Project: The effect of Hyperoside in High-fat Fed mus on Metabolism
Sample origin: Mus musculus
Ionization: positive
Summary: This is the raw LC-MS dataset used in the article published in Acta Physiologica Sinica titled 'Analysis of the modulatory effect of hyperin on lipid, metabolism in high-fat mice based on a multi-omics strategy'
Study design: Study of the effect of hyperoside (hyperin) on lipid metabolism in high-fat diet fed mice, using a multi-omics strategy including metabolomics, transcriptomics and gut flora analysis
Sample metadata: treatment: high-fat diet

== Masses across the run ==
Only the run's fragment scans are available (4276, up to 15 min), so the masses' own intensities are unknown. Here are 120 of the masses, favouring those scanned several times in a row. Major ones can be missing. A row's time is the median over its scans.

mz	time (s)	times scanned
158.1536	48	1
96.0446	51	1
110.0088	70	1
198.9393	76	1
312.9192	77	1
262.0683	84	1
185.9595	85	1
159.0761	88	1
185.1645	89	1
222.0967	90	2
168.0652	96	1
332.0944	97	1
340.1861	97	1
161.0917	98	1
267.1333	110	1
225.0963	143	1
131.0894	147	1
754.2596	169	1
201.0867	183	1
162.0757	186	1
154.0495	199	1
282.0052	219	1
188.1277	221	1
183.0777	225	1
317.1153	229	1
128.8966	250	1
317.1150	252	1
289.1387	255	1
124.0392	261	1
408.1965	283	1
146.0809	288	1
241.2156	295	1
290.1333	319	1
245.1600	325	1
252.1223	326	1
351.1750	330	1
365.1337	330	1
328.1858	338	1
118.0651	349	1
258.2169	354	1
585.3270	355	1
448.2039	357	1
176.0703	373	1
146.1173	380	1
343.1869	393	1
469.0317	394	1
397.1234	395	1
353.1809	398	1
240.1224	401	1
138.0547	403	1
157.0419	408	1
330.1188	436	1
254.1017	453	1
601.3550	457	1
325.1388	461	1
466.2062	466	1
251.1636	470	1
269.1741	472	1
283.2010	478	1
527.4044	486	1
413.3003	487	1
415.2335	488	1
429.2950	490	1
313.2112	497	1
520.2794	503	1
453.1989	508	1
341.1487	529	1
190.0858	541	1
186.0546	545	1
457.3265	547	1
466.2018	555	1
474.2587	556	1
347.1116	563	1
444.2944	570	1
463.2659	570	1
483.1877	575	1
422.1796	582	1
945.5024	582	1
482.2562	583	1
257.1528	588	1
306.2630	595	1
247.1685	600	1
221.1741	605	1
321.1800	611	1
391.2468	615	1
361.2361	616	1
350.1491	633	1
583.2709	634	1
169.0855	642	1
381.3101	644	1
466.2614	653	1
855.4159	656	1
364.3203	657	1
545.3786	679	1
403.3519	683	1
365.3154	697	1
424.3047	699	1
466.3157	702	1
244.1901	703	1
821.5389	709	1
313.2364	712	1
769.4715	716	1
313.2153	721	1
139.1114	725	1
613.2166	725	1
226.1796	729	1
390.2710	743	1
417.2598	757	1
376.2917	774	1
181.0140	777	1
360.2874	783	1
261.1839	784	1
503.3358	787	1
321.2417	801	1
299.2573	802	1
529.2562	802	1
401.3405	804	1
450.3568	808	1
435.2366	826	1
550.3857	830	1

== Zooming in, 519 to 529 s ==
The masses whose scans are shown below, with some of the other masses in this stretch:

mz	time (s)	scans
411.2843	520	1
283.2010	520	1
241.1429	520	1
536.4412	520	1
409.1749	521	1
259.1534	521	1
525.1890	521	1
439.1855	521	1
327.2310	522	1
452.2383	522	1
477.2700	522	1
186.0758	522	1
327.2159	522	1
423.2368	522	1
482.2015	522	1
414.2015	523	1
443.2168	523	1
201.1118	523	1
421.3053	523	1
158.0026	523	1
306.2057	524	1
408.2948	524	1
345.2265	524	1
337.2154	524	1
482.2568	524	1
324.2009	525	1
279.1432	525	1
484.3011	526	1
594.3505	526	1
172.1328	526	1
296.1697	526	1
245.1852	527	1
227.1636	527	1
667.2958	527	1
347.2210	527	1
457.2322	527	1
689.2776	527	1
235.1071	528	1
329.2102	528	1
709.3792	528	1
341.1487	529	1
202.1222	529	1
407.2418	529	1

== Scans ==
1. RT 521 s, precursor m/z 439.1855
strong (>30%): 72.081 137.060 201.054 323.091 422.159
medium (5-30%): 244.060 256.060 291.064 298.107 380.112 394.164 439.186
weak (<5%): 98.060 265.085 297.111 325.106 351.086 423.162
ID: Precursor loses NH3 to 422.159, C3H9N to 380.112. Candidate ion formulas, none certain: C24H27N2O6+, score 0.85; C22H29F2N2O3S+, score 0.13. If C24H27N2O6+: assigned product ions: 422.159 C24H24NO6+, 394.164 C23H24NO5+, 380.112 C21H18NO6+, 351.086 C20H15O6+, 323.091 C19H15O5+, 298.107 C17H16NO4+, 297.111 C18H17O4+, 291.064 C18H11O4+, 256.060 C14H10NO4+, 244.060 C13H10NO4+, 201.054 C12H9O3+, 137.060 C8H9O2+, 72.081 C4H10N+.

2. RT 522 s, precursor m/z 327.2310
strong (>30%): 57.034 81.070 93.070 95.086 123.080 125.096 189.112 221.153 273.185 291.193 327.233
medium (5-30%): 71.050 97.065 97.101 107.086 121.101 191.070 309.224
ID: The ion is best explained as C22H31O2+.
Peak formulas, by exact mass:
  m/z 57.034 C3H5O+
  m/z 71.050 C4H7O+
  m/z 81.070 C6H9+
  m/z 93.070 C7H9+
  m/z 95.086 C7H11+
  m/z 97.065 C6H9O+
  m/z 97.101 C7H13+
  m/z 107.086 C8H11+
  m/z 121.101 C9H13+
  m/z 123.080 C8H11O+
  m/z 125.096 C8H13O+
  m/z 221.153 C14H21O2+ (C8H10 lost)
  m/z 273.185 C18H25O2+ (C4H6 lost)
  m/z 327.233 precursor

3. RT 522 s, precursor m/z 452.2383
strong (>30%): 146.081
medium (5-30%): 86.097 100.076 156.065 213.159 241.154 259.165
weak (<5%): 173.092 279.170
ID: C22H34N3O7+; most likely C22H33N3O7 as [M+H]+. No structure assigned. Likely class: Carboxylic acids and derivatives.
Peak formulas, by exact mass:
  m/z 86.097 C5H12N+
  m/z 100.076 C5H10NO+
  m/z 146.081 C6H12NO3+
  m/z 156.065 C7H10NO3+
  m/z 213.159 C11H21N2O2+
  m/z 241.154 C12H21N2O3+
  m/z 259.165 C12H23N2O4+ (C10H11NO3 lost)

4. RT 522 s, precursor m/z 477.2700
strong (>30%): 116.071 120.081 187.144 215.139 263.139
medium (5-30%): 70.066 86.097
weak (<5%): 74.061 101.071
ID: C24H37N4O6+; most likely C24H36N4O6 as [M+H]+. No structure assigned. Likely class: Polypeptides.
Peak formulas, by exact mass:
  m/z 70.066 C4H8N+
  m/z 86.097 C5H12N+
  m/z 116.071 C5H10NO2+
  m/z 120.081 C8H10N+
  m/z 187.144 C9H19N2O2+
  m/z 215.139 C10H19N2O3+
  m/z 263.139 C14H19N2O3+
Chance of each structure for C24H36N4O6 [M+H]+:
  CCC(C)C(NC(=O)C(N)C(C)O)C(=O)NC(Cc1ccccc1)C(=O)N1CCCC1C(=O)O (in silico) (19%)
  CC(C)CC(NC(=O)C(N)C(C)O)C(=O)NC(Cc1ccccc1)C(=O)N1CCCC1C(=O)O (in silico) (3%)
  none of these (78%)

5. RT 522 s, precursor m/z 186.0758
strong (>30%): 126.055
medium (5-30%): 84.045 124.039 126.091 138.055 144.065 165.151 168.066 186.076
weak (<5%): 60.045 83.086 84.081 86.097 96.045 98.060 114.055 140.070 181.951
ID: The ion is C8H12NO4+.
Peak formulas, by exact mass:
  m/z 60.045 C2H6NO+ (C6H6O3 lost)
  m/z 84.045 C4H6NO+ (C4H6O3 lost)
  m/z 86.097 C5H12N+ (C3O4 lost)
  m/z 98.060 C5H8NO+ (C3H4O3 lost)
  m/z 114.055 C5H8NO2+ (C3H4O2 lost)
  m/z 124.039 C6H6NO2+ (C2H6O2 lost)
  m/z 126.055 C6H8NO2+ (C2H4O2 lost)
  m/z 138.055 C7H8NO2+ (CH4O2 lost)
  m/z 144.065 C6H10NO3+ (C2H2O lost)
  m/z 168.066 C8H10NO3+ (H2O lost)
  m/z 186.076 precursor
Chance of each structure:
  CC(=O)NC1C2OCC(O2)C(O)C1O as [M+H-H2O]+ (6%)
  N-acetylglucosamine, CC(=O)NC1C(O)OC(CO)C(O)C1O as [M+H-2H2O]+ (5%)
  CC(=O)NC1=CC(O)C(CO)OC1O as [M+H-H2O]+ (3%)
  none of these (86%)

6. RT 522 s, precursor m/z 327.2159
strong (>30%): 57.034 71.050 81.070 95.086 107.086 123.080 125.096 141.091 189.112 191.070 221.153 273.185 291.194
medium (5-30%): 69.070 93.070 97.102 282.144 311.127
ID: Precursor loses 3 H2O to 273.185. Small ions: 141.091 C8H13O2+, 125.096 C8H13O+, 123.080 C8H11O+, 107.086 C8H11+, 97.102 C7H13+, 95.086 C7H11+, 93.070 C7H9+, 81.070 C6H9+.

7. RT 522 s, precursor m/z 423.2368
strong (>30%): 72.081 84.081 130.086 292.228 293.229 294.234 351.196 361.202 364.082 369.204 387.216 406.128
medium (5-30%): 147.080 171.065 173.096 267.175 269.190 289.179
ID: Precursor loses 2 H2O to 387.216. Small ions: 147.080 C10H11O+, 130.086 C6H12NO2+.

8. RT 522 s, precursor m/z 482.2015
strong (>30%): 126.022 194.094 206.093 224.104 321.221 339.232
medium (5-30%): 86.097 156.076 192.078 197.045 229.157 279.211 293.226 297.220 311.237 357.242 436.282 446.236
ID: Small ions: 156.076 C6H10N3O2+, 86.097 C5H12N+.

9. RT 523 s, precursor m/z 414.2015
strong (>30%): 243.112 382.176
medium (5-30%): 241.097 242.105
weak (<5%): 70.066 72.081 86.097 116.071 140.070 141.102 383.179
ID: C22H28N3O5+; most likely C22H27N3O5 as [M+H]+. No structure assigned.
Peak formulas, by exact mass:
  m/z 241.097 C14H13N2O2+ (C8H15NO3 lost)
  m/z 243.112 C14H15N2O2+ (C8H13NO3 lost)
  m/z 382.176 C21H24N3O4+ (CH4O lost)

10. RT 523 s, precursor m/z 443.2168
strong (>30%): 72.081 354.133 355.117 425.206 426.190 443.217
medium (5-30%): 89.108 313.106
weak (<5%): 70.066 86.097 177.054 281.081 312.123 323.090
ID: The ion is C24H31N2O6+.
Peak formulas, by exact mass:
  m/z 70.066 C4H8N+
  m/z 72.081 C4H10N+
  m/z 89.108 C4H13N2+
  m/z 177.054 C10H9O3+
  m/z 312.123 C18H18NO4+ (C6H13NO2 lost)
  m/z 313.106 C18H17O5+ (C6H14N2O lost)
  m/z 354.133 C20H20NO5+ (C4H11NO lost)
  m/z 355.117 C20H19O6+ (C4H12N2 lost)
  m/z 425.206 C24H29N2O5+ (H2O lost)
  m/z 426.190 C24H28NO6+ (NH3 lost)
  m/z 443.217 precursor

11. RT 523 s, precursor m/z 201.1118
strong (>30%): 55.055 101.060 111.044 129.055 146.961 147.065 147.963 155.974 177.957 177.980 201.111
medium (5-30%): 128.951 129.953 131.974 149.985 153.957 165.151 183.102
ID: The ion is C10H17O4+.

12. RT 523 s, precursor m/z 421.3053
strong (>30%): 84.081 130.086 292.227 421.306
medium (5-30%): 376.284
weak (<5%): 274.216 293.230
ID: Best ion formula, uncertain: C24H41N2O4+.
Peak formulas, by exact mass:
  m/z 84.081 C5H10N+
  m/z 130.086 C6H12NO2+
  m/z 292.227 C18H30NO2+ (C6H11NO2 lost)
  m/z 376.284 C23H38NO3+ (CH3NO lost)
  m/z 421.306 precursor

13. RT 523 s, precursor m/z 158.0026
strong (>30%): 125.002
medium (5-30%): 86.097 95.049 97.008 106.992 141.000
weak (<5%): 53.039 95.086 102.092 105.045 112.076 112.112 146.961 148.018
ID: No annotation.

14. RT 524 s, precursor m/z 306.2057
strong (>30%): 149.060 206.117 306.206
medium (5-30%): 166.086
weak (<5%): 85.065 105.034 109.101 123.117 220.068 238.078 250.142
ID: C18H28NO3+; most likely C18H27NO3 as [M+H]+. No structure assigned.
Peak formulas, by exact mass:
  m/z 85.065 C5H9O+
  m/z 105.034 C7H5O+
  m/z 123.117 C9H15+ (C9H13NO3 lost)
  m/z 149.060 C9H9O2+ (C9H19NO lost)
  m/z 166.086 C9H12NO2+ (C9H16O lost)
  m/z 206.117 C12H16NO2+ (C6H12O lost)
  m/z 306.206 precursor
Chance of each structure for C18H27NO3 [M+H]+:
  CC1(C)CC(O)CC(C)(C)N1CCOC(=O)c1ccccc1 (in silico) (20%)
  none of these (80%)

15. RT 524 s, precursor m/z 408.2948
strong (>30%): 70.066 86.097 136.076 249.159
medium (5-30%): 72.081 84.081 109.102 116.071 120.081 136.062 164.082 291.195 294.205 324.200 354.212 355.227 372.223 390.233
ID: Small ions: 136.076 C8H10NO+, 136.062 C5H6N5+, 120.081 C8H10N+, 116.071 C5H10NO2+, 109.102 C8H13+, 86.097 C5H12N+, 84.081 C5H10N+, 72.081 C4H10N+.

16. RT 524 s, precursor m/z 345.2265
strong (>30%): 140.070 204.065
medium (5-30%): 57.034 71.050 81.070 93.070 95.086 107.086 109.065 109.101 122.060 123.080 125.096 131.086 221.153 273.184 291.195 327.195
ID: Precursor loses 3 H2O to 291.195. Small ions: 140.070 C7H10NO2+, 131.086 C10H11+, 125.096 C8H13O+, 123.080 C8H11O+, 122.060 C7H8NO+, 109.101 C8H13+, 109.065 C7H9O+, 107.086 C8H11+, 95.086 C7H11+, 93.070 C7H9+, 81.070 C6H9+, 71.050 C4H7O+.

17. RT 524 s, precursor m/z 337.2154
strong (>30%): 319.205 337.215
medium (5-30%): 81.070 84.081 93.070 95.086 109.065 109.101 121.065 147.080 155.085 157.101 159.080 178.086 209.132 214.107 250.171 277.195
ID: Precursor loses H2O to 319.205, C2H4O2 to 277.195. Small ions: 159.080 C11H11O+, 157.101 C12H13+, 155.085 C12H11+, 121.065 C8H9O+, 109.101 C8H13+, 109.065 C7H9O+, 95.086 C7H11+, 93.070 C7H9+, 84.081 C5H10N+, 81.070 C6H9+.

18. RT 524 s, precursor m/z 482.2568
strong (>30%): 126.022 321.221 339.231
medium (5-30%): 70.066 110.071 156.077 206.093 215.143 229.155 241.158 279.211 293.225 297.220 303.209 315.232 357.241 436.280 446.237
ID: C25H40NO6S+; most likely C25H39NO6S as [M+H]+. No structure assigned. Likely class: Steroids and steroid derivatives.
Peak formulas, by exact mass:
  m/z 70.066 C4H8N+
  m/z 126.022 C2H8NO3S+
  m/z 215.143 C15H19O+
  m/z 241.158 C17H21O+
  m/z 279.211 C21H27+
  m/z 297.220 C21H29O+ (C4H11NO5S lost)
  m/z 315.232 C21H31O2+ (C4H9NO4S lost)
  m/z 321.221 C23H29O+
  m/z 339.231 C23H31O2+
  m/z 446.237 C25H36NO4S+ (2 H2O lost)
Chance of each structure for C25H39NO6S [M+H]+:
  CC(CC(=O)NCCS(=O)(=O)O)C1CCC2C3C(=O)CC4CC(=O)CCC4(C)C3CCC12C (in silico) (18%)
  CC12CCC3C(C(=O)CC4CC(=O)CCC43C)C1CCC2CCCC(=O)NCCS(=O)(=O)O (6%)
  none of these (76%)

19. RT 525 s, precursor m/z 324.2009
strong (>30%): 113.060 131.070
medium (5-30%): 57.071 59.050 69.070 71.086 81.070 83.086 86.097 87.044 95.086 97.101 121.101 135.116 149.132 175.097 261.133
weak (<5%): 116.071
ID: Best ion formula, uncertain: C14H30NO7+.
Peak formulas, by exact mass:
  m/z 57.071 C4H9+
  m/z 59.050 C3H7O+
  m/z 69.070 C5H9+
  m/z 71.086 C5H11+
  m/z 81.070 C6H9+
  m/z 83.086 C6H11+
  m/z 87.044 C4H7O2+
  m/z 95.086 C7H11+
  m/z 97.101 C7H13+
  m/z 113.060 C6H9O2+
  m/z 121.101 C9H13+
  m/z 131.070 C6H11O3+ (C8H19NO4 lost)
  m/z 135.116 C10H15+
  m/z 149.132 C11H17+
  m/z 175.097 C8H15O4+ (C6H15NO3 lost)
  m/z 261.133 C12H21O6+

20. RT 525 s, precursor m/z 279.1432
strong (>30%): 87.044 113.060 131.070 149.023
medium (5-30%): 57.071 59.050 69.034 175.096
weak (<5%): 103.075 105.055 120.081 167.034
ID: C12H23O7+; most likely C12H22O7 as [M+H]+. No structure assigned.
Peak formulas, by exact mass:
  m/z 57.071 C4H9+
  m/z 59.050 C3H7O+
  m/z 69.034 C4H5O+
  m/z 87.044 C4H7O2+ (C8H16O5 lost)
  m/z 113.060 C6H9O2+ (C6H14O5 lost)
  m/z 131.070 C6H11O3+ (C6H12O4 lost)
  m/z 149.023 C8H5O3+
  m/z 175.096 C8H15O4+ (C4H8O3 lost)

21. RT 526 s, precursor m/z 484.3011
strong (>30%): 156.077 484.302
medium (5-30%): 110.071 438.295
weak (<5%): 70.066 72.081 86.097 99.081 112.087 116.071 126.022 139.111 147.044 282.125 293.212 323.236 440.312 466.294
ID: Small ions: 156.077 C6H10N3O2+, 112.087 C5H10N3+, 110.071 C5H8N3+, 86.097 C5H12N+. Candidate ion formulas, none certain: C24H42N3O7+, score 0.26. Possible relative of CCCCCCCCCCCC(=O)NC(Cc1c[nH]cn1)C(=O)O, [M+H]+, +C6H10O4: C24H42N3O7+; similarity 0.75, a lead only.

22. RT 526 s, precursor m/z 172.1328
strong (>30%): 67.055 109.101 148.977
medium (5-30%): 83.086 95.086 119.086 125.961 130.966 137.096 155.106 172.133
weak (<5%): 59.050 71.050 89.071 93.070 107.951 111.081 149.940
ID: C9H18NO2+; most likely C9H14O2 as [M+NH4]+. No structure assigned.
Peak formulas, by exact mass:
  m/z 67.055 C5H7+ (C4H11NO2 lost)
  m/z 83.086 C6H11+ (C3H7NO2 lost)
  m/z 95.086 C7H11+ (C2H7NO2 lost)
  m/z 109.101 C8H13+ (CH5NO2 lost)
  m/z 119.086 C9H11+ (2 H2O + NH3 lost)
  m/z 137.096 C9H13O+ (H2O + NH3 lost)
  m/z 155.106 C9H15O2+ (NH3 lost)
  m/z 172.133 precursor

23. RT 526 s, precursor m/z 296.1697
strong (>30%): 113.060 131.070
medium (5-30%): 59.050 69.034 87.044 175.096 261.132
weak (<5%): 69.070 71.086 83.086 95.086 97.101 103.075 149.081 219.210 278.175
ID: Appears at about the same time as scan 20, and the two masses fit one molecule, C12H22O7, as [M+H]+ there and [M+NH4]+ here. So this ion is probably C12H26NO7+.
Peak formulas, by exact mass:
  m/z 59.050 C3H7O+
  m/z 69.034 C4H5O+
  m/z 87.044 C4H7O2+
  m/z 113.060 C6H9O2+
  m/z 131.070 C6H11O3+ (C6H15NO4 lost)
  m/z 149.081 C6H13O4+ (C6H13NO3 lost)
  m/z 175.096 C8H15O4+ (C4H11NO3 lost)

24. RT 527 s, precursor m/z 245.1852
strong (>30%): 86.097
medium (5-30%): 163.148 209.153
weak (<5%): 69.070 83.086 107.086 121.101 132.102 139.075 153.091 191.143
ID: Tentatively Leucylleucine, CC(C)CC(N)C(=O)NC(CC(C)C)C(=O)O or a related isomer (C12H24N2O3, [M+H]+).
Peak formulas, by exact mass:
  m/z 86.097 C5H12N+ (C7H13NO3 lost)
  m/z 107.086 C8H11+
Chance of each structure for C12H24N2O3 [M+H]+:
  Leucylleucine, CC(C)CC(N)C(=O)NC(CC(C)C)C(=O)O (7%)
  H-Leu-Ile-OH, CCC(C)C(NC(=O)C(N)CC(C)C)C(=O)O (5%)
  Isoleucylisoleucine, CCC(C)C(N)C(=O)NC(C(=O)O)C(C)CC (4%)
  none of these (84%)

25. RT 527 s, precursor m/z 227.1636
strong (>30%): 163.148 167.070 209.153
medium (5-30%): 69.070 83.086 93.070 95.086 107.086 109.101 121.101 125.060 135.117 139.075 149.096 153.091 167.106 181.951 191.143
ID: C13H23O3+; most likely C13H22O3 as [M+H]+. No structure assigned.
Peak formulas, by exact mass:
  m/z 69.070 C5H9+ (C8H14O3 lost)
  m/z 83.086 C6H11+ (C7H12O3 lost)
  m/z 93.070 C7H9+ (C6H14O3 lost)
  m/z 95.086 C7H11+ (C6H12O3 lost)
  m/z 107.086 C8H11+ (C5H12O3 lost)
  m/z 109.101 C8H13+ (C5H10O3 lost)
  m/z 121.101 C9H13+ (C4H10O3 lost)
  m/z 125.060 C7H9O2+ (C6H14O lost)
  m/z 135.117 C10H15+ (C3H8O3 lost)
  m/z 139.075 C8H11O2+ (C5H12O lost)
  m/z 149.096 C10H13O+
  m/z 153.091 C9H13O2+ (C4H10O lost)
  m/z 163.148 C12H19+ (CH2O2 + H2O lost)
  m/z 167.106 C10H15O2+ (C3H8O lost)
  m/z 191.143 C13H19O+ (2 H2O lost)
  m/z 209.153 C13H21O2+ (H2O lost)

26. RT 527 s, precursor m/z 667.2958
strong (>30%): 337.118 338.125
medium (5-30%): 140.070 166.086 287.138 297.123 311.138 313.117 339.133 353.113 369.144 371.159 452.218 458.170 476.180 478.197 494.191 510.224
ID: Best ion formula, uncertain: C34H43N4O10+.
Peak formulas, by exact mass:
  m/z 140.070 C7H10NO2+
  m/z 166.086 C9H12NO2+
  m/z 287.138 C16H19N2O3+
  m/z 297.123 C17H17N2O3+
  m/z 311.138 C18H19N2O3+
  m/z 313.117 C17H17N2O4+
  m/z 337.118 C19H17N2O4+
  m/z 338.125 C19H18N2O4+•
  m/z 339.133 C19H19N2O4+
  m/z 353.113 C19H17N2O5+
  m/z 369.144 C20H21N2O5+
  m/z 452.218 C25H30N3O5+
  m/z 476.180 C26H26N3O6+ (C8H17NO4 lost)
  m/z 478.197 C26H28N3O6+ (C8H15NO4 lost)
  m/z 510.224 C27H32N3O7+ (C7H11NO3 lost)

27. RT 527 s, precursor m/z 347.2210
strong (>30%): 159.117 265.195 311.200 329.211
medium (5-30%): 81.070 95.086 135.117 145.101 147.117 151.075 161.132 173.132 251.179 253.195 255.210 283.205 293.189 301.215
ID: The ion is C21H31O4+. Likely class: Steroids and steroid derivatives.
Peak formulas, by exact mass:
  m/z 81.070 C6H9+
  m/z 95.086 C7H11+
  m/z 135.117 C10H15+
  m/z 145.101 C11H13+
  m/z 147.117 C11H15+
  m/z 151.075 C9H11O2+ (C12H20O2 lost)
  m/z 159.117 C12H15+ (C9H16O4 lost)
  m/z 161.132 C12H17+ (C9H14O4 lost)
  m/z 173.132 C13H17+ (C8H14O4 lost)
  m/z 251.179 C19H23+
  m/z 253.195 C19H25+ (C2H6O4 lost)
  m/z 255.210 C19H27+ (C2H4O4 lost)
  m/z 265.195 C20H25+
  m/z 283.205 C20H27O+ (CH2O2 + H2O lost)
  m/z 301.215 C20H29O2+ (CH2O2 lost)
  m/z 311.200 C21H27O2+ (2 H2O lost)
  m/z 329.211 C21H29O3+ (H2O lost)
Chance of each structure for C21H30O4 [M+H]+:
  CC12CCC(O)CC1=CCC1C2CCC2(C)C1CC1OC12C(=O)CO (11%)
  CC1OC(=O)C23CCC4C(CC=C5CC(O)CCC54C)C2(O)CCC13 (6%)
  none of these (83%)

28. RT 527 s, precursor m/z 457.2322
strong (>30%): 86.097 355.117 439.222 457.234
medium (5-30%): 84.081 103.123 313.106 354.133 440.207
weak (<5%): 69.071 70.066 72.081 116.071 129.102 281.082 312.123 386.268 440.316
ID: The ion is C25H33N2O6+.
Peak formulas, by exact mass:
  m/z 84.081 C5H10N+
  m/z 86.097 C5H12N+
  m/z 103.123 C5H15N2+
  m/z 116.071 C5H10NO2+
  m/z 313.106 C18H17O5+ (C7H16N2O lost)
  m/z 354.133 C20H20NO5+ (C5H13NO lost)
  m/z 355.117 C20H19O6+ (C5H14N2 lost)
  m/z 439.222 C25H31N2O5+ (H2O lost)
  m/z 440.207 C25H30NO6+ (NH3 lost)
  m/z 457.234 precursor

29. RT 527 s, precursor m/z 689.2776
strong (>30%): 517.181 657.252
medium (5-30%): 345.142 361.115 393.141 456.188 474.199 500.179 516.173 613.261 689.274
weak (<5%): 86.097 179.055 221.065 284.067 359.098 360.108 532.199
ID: Best ion formula, uncertain: C34H42N4NaO10+.
Peak formulas, by exact mass:
  m/z 345.142 C16H22N2NaO5+
  m/z 456.188 C21H30NO10+
  m/z 474.199 C25H29N3NaO5+
  m/z 500.179 C26H27N3NaO6+ (C8H15NO4 lost)
  m/z 516.173 C26H27N3NaO7+ (C8H15NO3 lost)
  m/z 517.181 C25H29N2O10+ (C9H13N2Na lost)
  m/z 657.252 C33H38N4NaO9+ (CH4O lost)
  m/z 689.274 precursor

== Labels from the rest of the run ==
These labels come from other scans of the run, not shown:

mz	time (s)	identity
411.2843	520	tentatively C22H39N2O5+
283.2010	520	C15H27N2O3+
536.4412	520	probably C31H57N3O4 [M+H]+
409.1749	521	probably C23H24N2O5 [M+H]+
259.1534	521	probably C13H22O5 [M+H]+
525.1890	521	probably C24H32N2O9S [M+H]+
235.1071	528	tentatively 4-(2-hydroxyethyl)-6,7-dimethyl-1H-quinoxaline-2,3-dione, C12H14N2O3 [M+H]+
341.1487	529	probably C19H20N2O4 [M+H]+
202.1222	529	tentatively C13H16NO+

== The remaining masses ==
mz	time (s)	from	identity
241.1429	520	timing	probably [M+H-H2O]+ of the molecule that gives 259.1534 (C13H22O5)
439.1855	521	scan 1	unknown
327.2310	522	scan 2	C22H31O2+
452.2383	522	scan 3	probably C22H33N3O7 [M+H]+
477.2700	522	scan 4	probably C24H36N4O6 [M+H]+
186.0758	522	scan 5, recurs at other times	C8H12NO4+ (perhaps background, or a peak's tail)
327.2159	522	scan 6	unknown
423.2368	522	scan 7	unknown
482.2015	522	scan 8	unknown
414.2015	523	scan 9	probably C22H27N3O5 [M+H]+
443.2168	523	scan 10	C24H31N2O6+
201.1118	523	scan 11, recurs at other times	probably C10H17O4+ (perhaps background, or a peak's tail)
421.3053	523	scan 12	tentatively C24H41N2O4+
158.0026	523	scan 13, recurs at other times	unknown (perhaps background, or a peak's tail)
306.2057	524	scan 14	probably C18H27NO3 [M+H]+
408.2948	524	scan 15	unknown
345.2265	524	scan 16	unknown
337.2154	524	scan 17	unknown
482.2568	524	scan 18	probably C25H39NO6S [M+H]+
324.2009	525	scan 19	tentatively C14H30NO7+
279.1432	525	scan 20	probably C12H22O7 [M+H]+
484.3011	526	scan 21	unknown
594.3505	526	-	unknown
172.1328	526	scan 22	probably C9H14O2 [M+NH4]+
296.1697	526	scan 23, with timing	probably [M+NH4]+ of the molecule that gives 279.1432 (C12H22O7)
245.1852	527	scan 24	tentatively Leucylleucine or an isomer, C12H24N2O3 [M+H]+
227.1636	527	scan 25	probably C13H22O3 [M+H]+
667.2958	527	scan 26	tentatively C34H43N4O10+
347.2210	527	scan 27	C21H31O4+
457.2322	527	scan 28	C25H33N2O6+
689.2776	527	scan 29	tentatively C34H42N4NaO10+
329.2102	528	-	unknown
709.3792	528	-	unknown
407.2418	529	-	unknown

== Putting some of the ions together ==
- At 521 s, 2 masses probably come from one molecule, C13H22O5: 259.1534 [M+H]+ and 241.1429 [M+H-H2O]+.
- At 525 s, 2 masses probably come from one molecule, C12H22O7: 279.1432 [M+H]+ and 296.1697 [M+NH4]+.